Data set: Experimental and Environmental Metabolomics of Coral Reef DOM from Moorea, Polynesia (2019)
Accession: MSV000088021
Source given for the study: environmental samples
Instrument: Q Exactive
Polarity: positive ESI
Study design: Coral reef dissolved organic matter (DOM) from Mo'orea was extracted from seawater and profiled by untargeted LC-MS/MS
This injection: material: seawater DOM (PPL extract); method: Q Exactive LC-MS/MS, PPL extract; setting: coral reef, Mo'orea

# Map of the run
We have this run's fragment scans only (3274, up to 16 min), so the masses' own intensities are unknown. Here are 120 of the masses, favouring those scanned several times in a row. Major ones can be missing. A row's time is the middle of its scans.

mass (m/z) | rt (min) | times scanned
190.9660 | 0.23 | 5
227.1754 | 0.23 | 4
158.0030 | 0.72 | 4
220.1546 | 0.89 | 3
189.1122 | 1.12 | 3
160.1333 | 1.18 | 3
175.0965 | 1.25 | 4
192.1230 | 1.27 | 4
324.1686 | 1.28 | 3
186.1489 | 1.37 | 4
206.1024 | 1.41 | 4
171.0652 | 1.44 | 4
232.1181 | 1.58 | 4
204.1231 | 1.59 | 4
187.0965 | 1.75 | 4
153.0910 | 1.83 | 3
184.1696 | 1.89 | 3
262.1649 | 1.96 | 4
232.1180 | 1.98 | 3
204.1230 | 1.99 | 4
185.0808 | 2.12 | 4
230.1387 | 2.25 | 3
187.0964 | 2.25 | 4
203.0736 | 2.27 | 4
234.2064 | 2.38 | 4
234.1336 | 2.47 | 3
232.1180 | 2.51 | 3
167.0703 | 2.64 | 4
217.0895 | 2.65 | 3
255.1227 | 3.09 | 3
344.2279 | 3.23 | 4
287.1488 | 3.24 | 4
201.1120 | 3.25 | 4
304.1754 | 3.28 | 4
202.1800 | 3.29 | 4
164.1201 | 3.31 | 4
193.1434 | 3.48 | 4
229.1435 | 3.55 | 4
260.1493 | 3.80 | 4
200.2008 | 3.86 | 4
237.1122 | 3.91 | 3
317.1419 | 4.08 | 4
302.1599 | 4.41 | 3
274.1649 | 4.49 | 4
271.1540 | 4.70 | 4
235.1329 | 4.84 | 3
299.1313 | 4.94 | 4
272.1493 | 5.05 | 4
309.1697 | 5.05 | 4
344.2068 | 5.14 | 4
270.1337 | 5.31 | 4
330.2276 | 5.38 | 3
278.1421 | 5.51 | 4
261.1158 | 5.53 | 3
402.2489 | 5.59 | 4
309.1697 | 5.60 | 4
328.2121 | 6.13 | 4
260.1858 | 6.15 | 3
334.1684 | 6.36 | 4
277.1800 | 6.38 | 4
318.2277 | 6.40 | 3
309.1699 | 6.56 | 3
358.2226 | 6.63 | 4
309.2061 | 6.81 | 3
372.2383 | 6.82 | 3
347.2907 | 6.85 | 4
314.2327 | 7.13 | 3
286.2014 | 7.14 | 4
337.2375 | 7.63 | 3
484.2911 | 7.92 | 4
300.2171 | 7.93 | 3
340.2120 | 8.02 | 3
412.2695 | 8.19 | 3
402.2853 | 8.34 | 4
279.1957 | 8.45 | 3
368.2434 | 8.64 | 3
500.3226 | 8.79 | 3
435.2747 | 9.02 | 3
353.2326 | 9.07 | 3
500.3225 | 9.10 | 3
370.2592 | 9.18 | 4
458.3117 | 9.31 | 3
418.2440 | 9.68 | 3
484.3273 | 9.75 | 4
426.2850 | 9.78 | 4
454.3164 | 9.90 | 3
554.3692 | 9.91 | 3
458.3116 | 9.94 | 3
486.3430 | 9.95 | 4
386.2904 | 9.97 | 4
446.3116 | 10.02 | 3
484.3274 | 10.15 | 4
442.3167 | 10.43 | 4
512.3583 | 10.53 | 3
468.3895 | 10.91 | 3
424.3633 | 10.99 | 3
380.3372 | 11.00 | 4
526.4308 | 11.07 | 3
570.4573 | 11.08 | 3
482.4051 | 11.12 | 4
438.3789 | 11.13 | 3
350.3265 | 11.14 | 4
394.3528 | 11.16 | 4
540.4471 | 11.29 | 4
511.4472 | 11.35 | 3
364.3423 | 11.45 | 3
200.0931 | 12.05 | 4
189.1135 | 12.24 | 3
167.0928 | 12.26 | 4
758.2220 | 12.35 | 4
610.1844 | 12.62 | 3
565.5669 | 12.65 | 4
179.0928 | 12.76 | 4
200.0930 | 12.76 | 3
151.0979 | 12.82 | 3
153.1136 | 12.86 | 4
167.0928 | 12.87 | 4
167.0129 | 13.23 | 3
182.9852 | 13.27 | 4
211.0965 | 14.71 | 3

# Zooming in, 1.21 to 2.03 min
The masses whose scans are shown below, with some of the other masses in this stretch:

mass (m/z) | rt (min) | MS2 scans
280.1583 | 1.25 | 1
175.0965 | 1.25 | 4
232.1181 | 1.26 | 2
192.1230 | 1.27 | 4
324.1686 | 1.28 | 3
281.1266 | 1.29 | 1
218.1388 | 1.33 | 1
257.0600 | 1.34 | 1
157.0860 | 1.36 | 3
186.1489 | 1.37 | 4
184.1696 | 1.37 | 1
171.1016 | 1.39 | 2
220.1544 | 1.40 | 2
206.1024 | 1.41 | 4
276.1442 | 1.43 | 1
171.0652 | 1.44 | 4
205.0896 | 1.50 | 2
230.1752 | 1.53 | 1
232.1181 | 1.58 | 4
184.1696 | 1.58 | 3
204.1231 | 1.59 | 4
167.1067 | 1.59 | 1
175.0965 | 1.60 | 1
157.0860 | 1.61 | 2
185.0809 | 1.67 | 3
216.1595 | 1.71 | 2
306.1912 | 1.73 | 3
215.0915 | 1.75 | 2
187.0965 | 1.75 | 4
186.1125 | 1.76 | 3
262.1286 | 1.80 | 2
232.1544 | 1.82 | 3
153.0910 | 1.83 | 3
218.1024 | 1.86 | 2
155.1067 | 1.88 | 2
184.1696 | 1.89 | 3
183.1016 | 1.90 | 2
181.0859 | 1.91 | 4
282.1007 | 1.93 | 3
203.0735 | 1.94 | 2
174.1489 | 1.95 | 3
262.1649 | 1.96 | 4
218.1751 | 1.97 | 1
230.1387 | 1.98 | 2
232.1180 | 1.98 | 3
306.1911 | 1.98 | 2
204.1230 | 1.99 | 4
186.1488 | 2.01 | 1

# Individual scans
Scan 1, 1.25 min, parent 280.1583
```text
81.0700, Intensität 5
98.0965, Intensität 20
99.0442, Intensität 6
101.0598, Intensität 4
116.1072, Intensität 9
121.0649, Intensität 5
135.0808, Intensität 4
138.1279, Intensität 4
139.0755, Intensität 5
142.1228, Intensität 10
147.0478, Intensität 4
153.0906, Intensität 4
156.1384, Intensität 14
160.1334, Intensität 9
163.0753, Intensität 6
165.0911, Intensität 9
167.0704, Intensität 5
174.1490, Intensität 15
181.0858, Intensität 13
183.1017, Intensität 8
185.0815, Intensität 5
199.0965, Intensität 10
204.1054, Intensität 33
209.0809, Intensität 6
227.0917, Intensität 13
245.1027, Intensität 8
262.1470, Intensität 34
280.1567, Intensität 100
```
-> Mass differences fit H2O to 262.1470. Fragments with one fitting formula: 174.1490 C9H20NO2+, 160.1334 C8H18NO2+, 156.1384 C9H18NO+, 142.1228 C8H16NO+, 98.0965 C6H12N+. Formula candidates: C12H26NO4S+ 0.59. Top candidate: [M+H]+ of C12H25NO4S.

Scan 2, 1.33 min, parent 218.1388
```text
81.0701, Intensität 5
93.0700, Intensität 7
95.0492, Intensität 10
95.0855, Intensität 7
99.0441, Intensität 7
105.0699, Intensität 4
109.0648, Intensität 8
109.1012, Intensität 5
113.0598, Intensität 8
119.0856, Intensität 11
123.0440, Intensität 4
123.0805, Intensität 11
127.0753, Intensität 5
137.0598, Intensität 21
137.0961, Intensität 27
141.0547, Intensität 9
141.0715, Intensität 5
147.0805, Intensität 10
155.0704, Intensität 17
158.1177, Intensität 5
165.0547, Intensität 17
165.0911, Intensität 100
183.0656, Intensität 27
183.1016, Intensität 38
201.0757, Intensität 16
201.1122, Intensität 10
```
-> Assigned product ions: 183.1016 C10H15O3+, 155.0704 C8H11O3+, 147.0805 C10H11O+, 137.0598 C8H9O2+, 119.0856 C9H11+, 95.0492 C6H7O+. C10H20NO4+; most likely C10H16O4 as [M+NH4]+. No structure assigned.

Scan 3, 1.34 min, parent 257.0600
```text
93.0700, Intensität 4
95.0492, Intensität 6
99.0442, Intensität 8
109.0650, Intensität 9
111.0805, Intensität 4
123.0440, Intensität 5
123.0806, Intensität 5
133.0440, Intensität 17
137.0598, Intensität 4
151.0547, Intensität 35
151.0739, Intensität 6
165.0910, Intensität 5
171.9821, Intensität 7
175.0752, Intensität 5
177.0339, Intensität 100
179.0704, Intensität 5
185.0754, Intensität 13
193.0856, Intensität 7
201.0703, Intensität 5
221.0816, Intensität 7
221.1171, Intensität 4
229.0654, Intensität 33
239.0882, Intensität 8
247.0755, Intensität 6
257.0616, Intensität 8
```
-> Mass differences fit CO to 229.0654. Fragments with one fitting formula: 151.0547 C12H7+, 123.0440 C7H7O2+, 109.0650 C7H9O+, 99.0442 C5H7O2+, 95.0492 C6H7O+.

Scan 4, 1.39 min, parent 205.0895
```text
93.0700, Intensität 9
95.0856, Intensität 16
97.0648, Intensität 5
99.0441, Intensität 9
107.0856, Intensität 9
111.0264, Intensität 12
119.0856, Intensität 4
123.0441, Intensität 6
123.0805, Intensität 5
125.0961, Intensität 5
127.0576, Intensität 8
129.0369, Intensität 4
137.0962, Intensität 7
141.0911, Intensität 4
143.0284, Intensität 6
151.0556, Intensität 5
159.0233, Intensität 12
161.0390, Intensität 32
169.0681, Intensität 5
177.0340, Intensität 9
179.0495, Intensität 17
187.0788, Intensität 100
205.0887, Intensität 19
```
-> Mass differences fit H2O to 187.0788. Ion formula probably C9H17O3S+.

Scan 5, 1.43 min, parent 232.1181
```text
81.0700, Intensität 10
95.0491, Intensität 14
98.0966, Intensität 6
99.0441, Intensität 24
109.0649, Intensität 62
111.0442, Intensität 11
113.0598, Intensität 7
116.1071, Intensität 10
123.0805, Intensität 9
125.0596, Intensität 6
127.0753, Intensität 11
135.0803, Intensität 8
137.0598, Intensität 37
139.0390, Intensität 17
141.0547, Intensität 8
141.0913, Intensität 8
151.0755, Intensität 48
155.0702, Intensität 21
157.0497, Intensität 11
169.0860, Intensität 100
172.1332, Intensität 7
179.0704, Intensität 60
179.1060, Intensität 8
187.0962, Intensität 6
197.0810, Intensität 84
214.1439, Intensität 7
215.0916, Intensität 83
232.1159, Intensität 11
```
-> The ion is C10H18NO5+.

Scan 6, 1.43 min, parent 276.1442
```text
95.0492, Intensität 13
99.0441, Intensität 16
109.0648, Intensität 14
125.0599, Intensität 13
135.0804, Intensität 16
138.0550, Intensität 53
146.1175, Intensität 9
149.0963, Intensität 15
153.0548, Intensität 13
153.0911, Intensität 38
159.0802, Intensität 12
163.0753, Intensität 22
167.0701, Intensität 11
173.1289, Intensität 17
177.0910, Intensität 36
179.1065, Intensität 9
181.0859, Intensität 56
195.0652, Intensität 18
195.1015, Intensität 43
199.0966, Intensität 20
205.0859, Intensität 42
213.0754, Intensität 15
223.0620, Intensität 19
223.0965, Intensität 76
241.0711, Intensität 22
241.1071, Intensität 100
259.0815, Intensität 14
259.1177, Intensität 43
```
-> Fragments: 241.1071 C12H17O5+, 223.0965 C12H15O4+. The ion is C12H22NO6+.

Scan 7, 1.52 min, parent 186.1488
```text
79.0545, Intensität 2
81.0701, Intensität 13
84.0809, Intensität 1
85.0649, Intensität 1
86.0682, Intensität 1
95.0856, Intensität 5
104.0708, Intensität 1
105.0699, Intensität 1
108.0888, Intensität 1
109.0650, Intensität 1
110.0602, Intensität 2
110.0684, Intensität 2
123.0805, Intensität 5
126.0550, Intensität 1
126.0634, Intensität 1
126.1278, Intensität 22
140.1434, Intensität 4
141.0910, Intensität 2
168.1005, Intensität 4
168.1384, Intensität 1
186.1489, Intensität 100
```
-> The ion is C10H20NO2+.

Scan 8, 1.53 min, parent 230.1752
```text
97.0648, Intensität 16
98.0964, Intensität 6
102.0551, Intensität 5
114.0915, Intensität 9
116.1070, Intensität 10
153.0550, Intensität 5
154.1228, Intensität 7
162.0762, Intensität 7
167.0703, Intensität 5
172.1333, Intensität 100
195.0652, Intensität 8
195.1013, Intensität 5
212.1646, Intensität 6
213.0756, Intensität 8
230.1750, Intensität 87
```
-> Assigned ions: 172.1333 C9H18NO2+, 116.1070 C6H14NO+, 114.0915 C6H12NO+, 97.0648 C6H9O+. C12H24NO3+; most likely C12H23NO3 as [M+H]+. No structure assigned.

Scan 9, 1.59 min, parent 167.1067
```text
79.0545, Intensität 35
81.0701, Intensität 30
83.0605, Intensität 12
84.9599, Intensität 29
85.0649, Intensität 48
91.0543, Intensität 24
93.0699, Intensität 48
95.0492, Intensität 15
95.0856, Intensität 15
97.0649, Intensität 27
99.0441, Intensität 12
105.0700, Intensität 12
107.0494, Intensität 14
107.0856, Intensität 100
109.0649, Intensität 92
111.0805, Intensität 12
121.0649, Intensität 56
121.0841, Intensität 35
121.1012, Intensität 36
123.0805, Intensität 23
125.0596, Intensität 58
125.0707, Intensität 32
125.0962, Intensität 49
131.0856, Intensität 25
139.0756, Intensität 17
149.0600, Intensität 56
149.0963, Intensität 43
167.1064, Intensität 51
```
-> Assigned product ions: 125.0596 C7H9O2+, 109.0649 C7H9O+, 107.0856 C8H11+. The ion is C10H15O2+.

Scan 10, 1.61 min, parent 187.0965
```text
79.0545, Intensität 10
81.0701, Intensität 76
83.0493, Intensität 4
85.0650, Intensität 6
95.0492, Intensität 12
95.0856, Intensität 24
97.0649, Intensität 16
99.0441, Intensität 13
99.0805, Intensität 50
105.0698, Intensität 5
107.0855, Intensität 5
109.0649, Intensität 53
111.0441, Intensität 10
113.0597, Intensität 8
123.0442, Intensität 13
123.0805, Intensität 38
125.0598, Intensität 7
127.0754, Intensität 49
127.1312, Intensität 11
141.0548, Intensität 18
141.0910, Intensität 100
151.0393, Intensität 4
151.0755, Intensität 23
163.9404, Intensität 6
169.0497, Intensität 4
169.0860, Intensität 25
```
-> The ion is C9H15O4+.

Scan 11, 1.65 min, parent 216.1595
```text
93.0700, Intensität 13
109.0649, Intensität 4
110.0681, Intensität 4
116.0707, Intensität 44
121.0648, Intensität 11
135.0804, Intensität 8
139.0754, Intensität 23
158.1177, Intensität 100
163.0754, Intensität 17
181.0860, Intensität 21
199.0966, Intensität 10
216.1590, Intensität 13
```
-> C11H22NO3+; most likely C11H21NO3 as [M+H]+. No structure assigned.
Chance of each structure for C11H21NO3 [M+H]+:
  CC(=O)CC(C)NC(CC(C)C)C(=O)O (18%)
  CCC(C)C(NC(C)CC(C)=O)C(=O)O (4%)
  other (78%)

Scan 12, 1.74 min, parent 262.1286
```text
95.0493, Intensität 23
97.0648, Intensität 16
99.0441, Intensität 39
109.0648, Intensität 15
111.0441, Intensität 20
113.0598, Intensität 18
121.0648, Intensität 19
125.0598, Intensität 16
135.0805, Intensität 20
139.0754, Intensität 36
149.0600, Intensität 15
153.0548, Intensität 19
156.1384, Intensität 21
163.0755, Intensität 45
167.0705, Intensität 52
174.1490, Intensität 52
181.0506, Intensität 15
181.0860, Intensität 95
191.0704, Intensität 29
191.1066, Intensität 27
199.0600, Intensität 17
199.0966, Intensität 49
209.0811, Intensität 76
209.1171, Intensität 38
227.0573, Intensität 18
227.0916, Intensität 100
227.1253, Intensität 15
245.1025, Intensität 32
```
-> Fragments: 227.0916 C11H15O5+, 209.0811 C11H13O4+, 181.0860 C10H13O3+, 167.0705 C9H11O3+. The ion is C11H20NO6+.

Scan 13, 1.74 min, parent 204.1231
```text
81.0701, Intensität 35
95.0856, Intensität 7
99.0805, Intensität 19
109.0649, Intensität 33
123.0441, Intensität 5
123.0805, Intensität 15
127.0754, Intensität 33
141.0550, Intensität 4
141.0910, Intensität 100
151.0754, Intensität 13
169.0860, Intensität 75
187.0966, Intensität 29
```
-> Fragments: 169.0860 C9H13O3+, 141.0910 C8H13O2+. The ion is C9H18NO4+.

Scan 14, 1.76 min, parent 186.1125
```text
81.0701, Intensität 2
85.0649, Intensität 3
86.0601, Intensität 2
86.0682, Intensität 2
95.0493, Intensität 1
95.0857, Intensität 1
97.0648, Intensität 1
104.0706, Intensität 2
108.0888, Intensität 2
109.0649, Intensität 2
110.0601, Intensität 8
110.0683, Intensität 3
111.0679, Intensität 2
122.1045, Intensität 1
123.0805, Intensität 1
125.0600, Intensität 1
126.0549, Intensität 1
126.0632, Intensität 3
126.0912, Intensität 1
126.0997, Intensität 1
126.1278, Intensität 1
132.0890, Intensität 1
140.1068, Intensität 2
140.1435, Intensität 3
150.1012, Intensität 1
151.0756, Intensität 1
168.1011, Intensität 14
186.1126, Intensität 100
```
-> The ion is C9H16NO3+.

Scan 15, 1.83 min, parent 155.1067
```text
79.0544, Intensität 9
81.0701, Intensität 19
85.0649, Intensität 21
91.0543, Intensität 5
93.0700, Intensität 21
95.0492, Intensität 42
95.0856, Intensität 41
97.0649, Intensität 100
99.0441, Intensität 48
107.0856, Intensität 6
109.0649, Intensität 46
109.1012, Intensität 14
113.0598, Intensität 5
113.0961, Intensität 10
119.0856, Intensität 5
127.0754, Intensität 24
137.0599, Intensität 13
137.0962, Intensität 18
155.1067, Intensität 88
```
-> Fragments: 109.0649 C7H9O+, 99.0441 C5H7O2+, 97.0649 C6H9O+, 95.0492 C6H7O+. The ion is C9H15O2+.

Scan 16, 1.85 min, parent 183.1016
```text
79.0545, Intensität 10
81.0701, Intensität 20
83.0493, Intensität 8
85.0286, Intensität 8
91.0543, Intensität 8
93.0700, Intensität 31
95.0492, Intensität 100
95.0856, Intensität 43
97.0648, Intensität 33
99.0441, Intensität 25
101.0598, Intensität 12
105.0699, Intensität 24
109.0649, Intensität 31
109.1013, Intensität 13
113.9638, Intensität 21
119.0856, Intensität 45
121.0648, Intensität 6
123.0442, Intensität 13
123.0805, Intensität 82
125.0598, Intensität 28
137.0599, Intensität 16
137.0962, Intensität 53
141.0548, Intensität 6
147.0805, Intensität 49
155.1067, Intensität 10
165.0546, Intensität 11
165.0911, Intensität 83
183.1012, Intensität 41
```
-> Peaks explained: 147.0805 C10H11O+, 119.0856 C9H11+, 95.0856 C7H11+, 95.0492 C6H7O+. The ion is C10H15O3+.

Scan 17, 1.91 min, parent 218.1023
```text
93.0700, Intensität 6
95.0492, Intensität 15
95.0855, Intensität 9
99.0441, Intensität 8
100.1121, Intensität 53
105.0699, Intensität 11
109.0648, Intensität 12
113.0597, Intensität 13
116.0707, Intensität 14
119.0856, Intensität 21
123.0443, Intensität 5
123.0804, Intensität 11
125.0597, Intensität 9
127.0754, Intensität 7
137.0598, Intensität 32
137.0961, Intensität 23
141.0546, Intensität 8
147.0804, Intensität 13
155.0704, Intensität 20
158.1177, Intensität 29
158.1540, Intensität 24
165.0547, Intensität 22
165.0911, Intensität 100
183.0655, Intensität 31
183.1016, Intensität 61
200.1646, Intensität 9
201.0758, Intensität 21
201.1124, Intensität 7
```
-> Mass differences fit NH3 to 201.0758, H2O + NH3 to 183.0655. Peaks explained: 201.0758 C9H13O5+, 183.0655 C9H11O4+, 165.0547 C9H9O3+, 137.0598 C8H9O2+. Ion formula probably C9H16NO5+.

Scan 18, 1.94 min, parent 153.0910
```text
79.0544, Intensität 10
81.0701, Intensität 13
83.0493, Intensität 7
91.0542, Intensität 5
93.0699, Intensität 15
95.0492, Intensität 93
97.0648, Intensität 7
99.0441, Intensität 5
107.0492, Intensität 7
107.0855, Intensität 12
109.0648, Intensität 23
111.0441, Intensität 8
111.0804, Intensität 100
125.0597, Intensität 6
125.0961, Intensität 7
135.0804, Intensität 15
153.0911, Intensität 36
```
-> The ion is C9H13O2+.

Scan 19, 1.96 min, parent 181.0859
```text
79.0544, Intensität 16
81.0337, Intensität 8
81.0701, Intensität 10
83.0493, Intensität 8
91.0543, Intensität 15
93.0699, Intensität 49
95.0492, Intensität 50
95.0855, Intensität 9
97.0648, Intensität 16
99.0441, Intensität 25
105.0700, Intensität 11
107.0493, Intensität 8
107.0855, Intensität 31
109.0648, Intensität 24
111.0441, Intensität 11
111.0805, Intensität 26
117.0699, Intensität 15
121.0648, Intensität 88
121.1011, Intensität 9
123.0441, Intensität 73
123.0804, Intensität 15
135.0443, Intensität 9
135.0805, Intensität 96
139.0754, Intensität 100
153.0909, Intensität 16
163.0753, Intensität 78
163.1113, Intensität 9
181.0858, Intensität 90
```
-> The ion is C10H13O3+.

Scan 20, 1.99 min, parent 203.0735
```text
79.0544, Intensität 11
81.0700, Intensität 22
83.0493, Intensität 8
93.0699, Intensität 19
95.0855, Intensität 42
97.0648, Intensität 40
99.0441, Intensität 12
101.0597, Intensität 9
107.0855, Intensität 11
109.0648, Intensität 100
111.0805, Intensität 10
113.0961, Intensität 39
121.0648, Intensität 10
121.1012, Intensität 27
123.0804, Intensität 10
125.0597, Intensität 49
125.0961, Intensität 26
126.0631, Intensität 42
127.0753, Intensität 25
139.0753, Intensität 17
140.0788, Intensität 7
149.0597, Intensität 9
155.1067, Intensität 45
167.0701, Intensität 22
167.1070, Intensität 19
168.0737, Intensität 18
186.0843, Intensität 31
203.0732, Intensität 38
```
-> Ion formula probably C9H15O3S+. May be an in-source fragment.

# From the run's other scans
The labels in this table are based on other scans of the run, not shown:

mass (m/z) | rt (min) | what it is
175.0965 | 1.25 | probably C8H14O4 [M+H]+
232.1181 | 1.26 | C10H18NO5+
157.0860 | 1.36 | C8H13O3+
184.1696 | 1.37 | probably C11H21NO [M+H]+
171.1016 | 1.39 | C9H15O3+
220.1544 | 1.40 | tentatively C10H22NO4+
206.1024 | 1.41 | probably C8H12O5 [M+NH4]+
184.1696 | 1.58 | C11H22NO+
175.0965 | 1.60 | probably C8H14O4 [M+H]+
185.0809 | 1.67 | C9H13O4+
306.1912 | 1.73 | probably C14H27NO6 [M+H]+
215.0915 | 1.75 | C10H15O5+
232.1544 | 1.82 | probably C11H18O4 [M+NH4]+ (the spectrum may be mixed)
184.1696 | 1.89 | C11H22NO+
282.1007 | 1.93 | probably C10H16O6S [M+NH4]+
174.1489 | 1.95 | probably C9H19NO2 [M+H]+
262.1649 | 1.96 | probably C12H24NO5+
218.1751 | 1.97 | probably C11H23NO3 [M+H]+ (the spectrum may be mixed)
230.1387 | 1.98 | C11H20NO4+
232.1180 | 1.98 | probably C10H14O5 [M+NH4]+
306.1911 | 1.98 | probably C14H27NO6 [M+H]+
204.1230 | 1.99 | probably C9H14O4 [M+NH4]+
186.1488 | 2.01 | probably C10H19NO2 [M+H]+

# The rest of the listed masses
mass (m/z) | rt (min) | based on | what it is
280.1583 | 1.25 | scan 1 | unknown
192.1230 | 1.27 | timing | probably [M+NH4]+ of the molecule that gives 175.0965 (C8H14O4)
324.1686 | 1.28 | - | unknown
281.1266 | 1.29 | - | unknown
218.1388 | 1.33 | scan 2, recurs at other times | probably C10H16O4 [M+NH4]+ (perhaps background, or a peak's tail)
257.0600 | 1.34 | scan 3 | unknown
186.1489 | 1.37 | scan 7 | C10H20NO2+
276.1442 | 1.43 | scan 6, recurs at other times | C12H22NO6+ (perhaps background, or a peak's tail)
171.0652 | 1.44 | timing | probably [M+H-H2O]+ of the molecule that gives 206.1024 (C8H12O5)
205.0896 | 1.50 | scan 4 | tentatively C9H17O3S+
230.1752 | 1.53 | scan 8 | probably C12H23NO3 [M+H]+
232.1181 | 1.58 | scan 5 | C10H18NO5+
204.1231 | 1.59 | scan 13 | C9H18NO4+
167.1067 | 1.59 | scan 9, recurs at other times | C10H15O2+ (perhaps background, or a peak's tail)
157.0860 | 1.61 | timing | probably [M+H-H2O]+ of the molecule that gives 175.0965 (C8H14O4)
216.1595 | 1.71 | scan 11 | probably C11H21NO3 [M+H]+
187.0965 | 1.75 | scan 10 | C9H15O4+
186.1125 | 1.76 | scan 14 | C9H16NO3+
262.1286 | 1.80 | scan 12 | C11H20NO6+
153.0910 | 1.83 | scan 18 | C9H13O2+
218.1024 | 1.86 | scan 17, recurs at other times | tentatively C9H16NO5+ (perhaps background, or a peak's tail)
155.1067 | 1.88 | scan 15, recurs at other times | C9H15O2+ (perhaps background, or a peak's tail)
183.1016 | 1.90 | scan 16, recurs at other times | C10H15O3+ (perhaps background, or a peak's tail)
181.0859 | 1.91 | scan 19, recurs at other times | C10H13O3+ (perhaps background, or a peak's tail)
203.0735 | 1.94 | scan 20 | tentatively C9H15O3S+

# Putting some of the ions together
- At 1.25 min, 2 masses probably come from one molecule, C8H14O4: 175.0965 [M+H]+ and 192.1230 [M+NH4]+.
- At 1.41 min, 2 masses probably come from one molecule, C8H12O5: 206.1024 [M+NH4]+ and 171.0652 [M+H-H2O]+.
- At 1.60 min, 2 masses probably come from one molecule, C8H14O4: 175.0965 [M+H]+ and 157.0860 [M+H-H2O]+.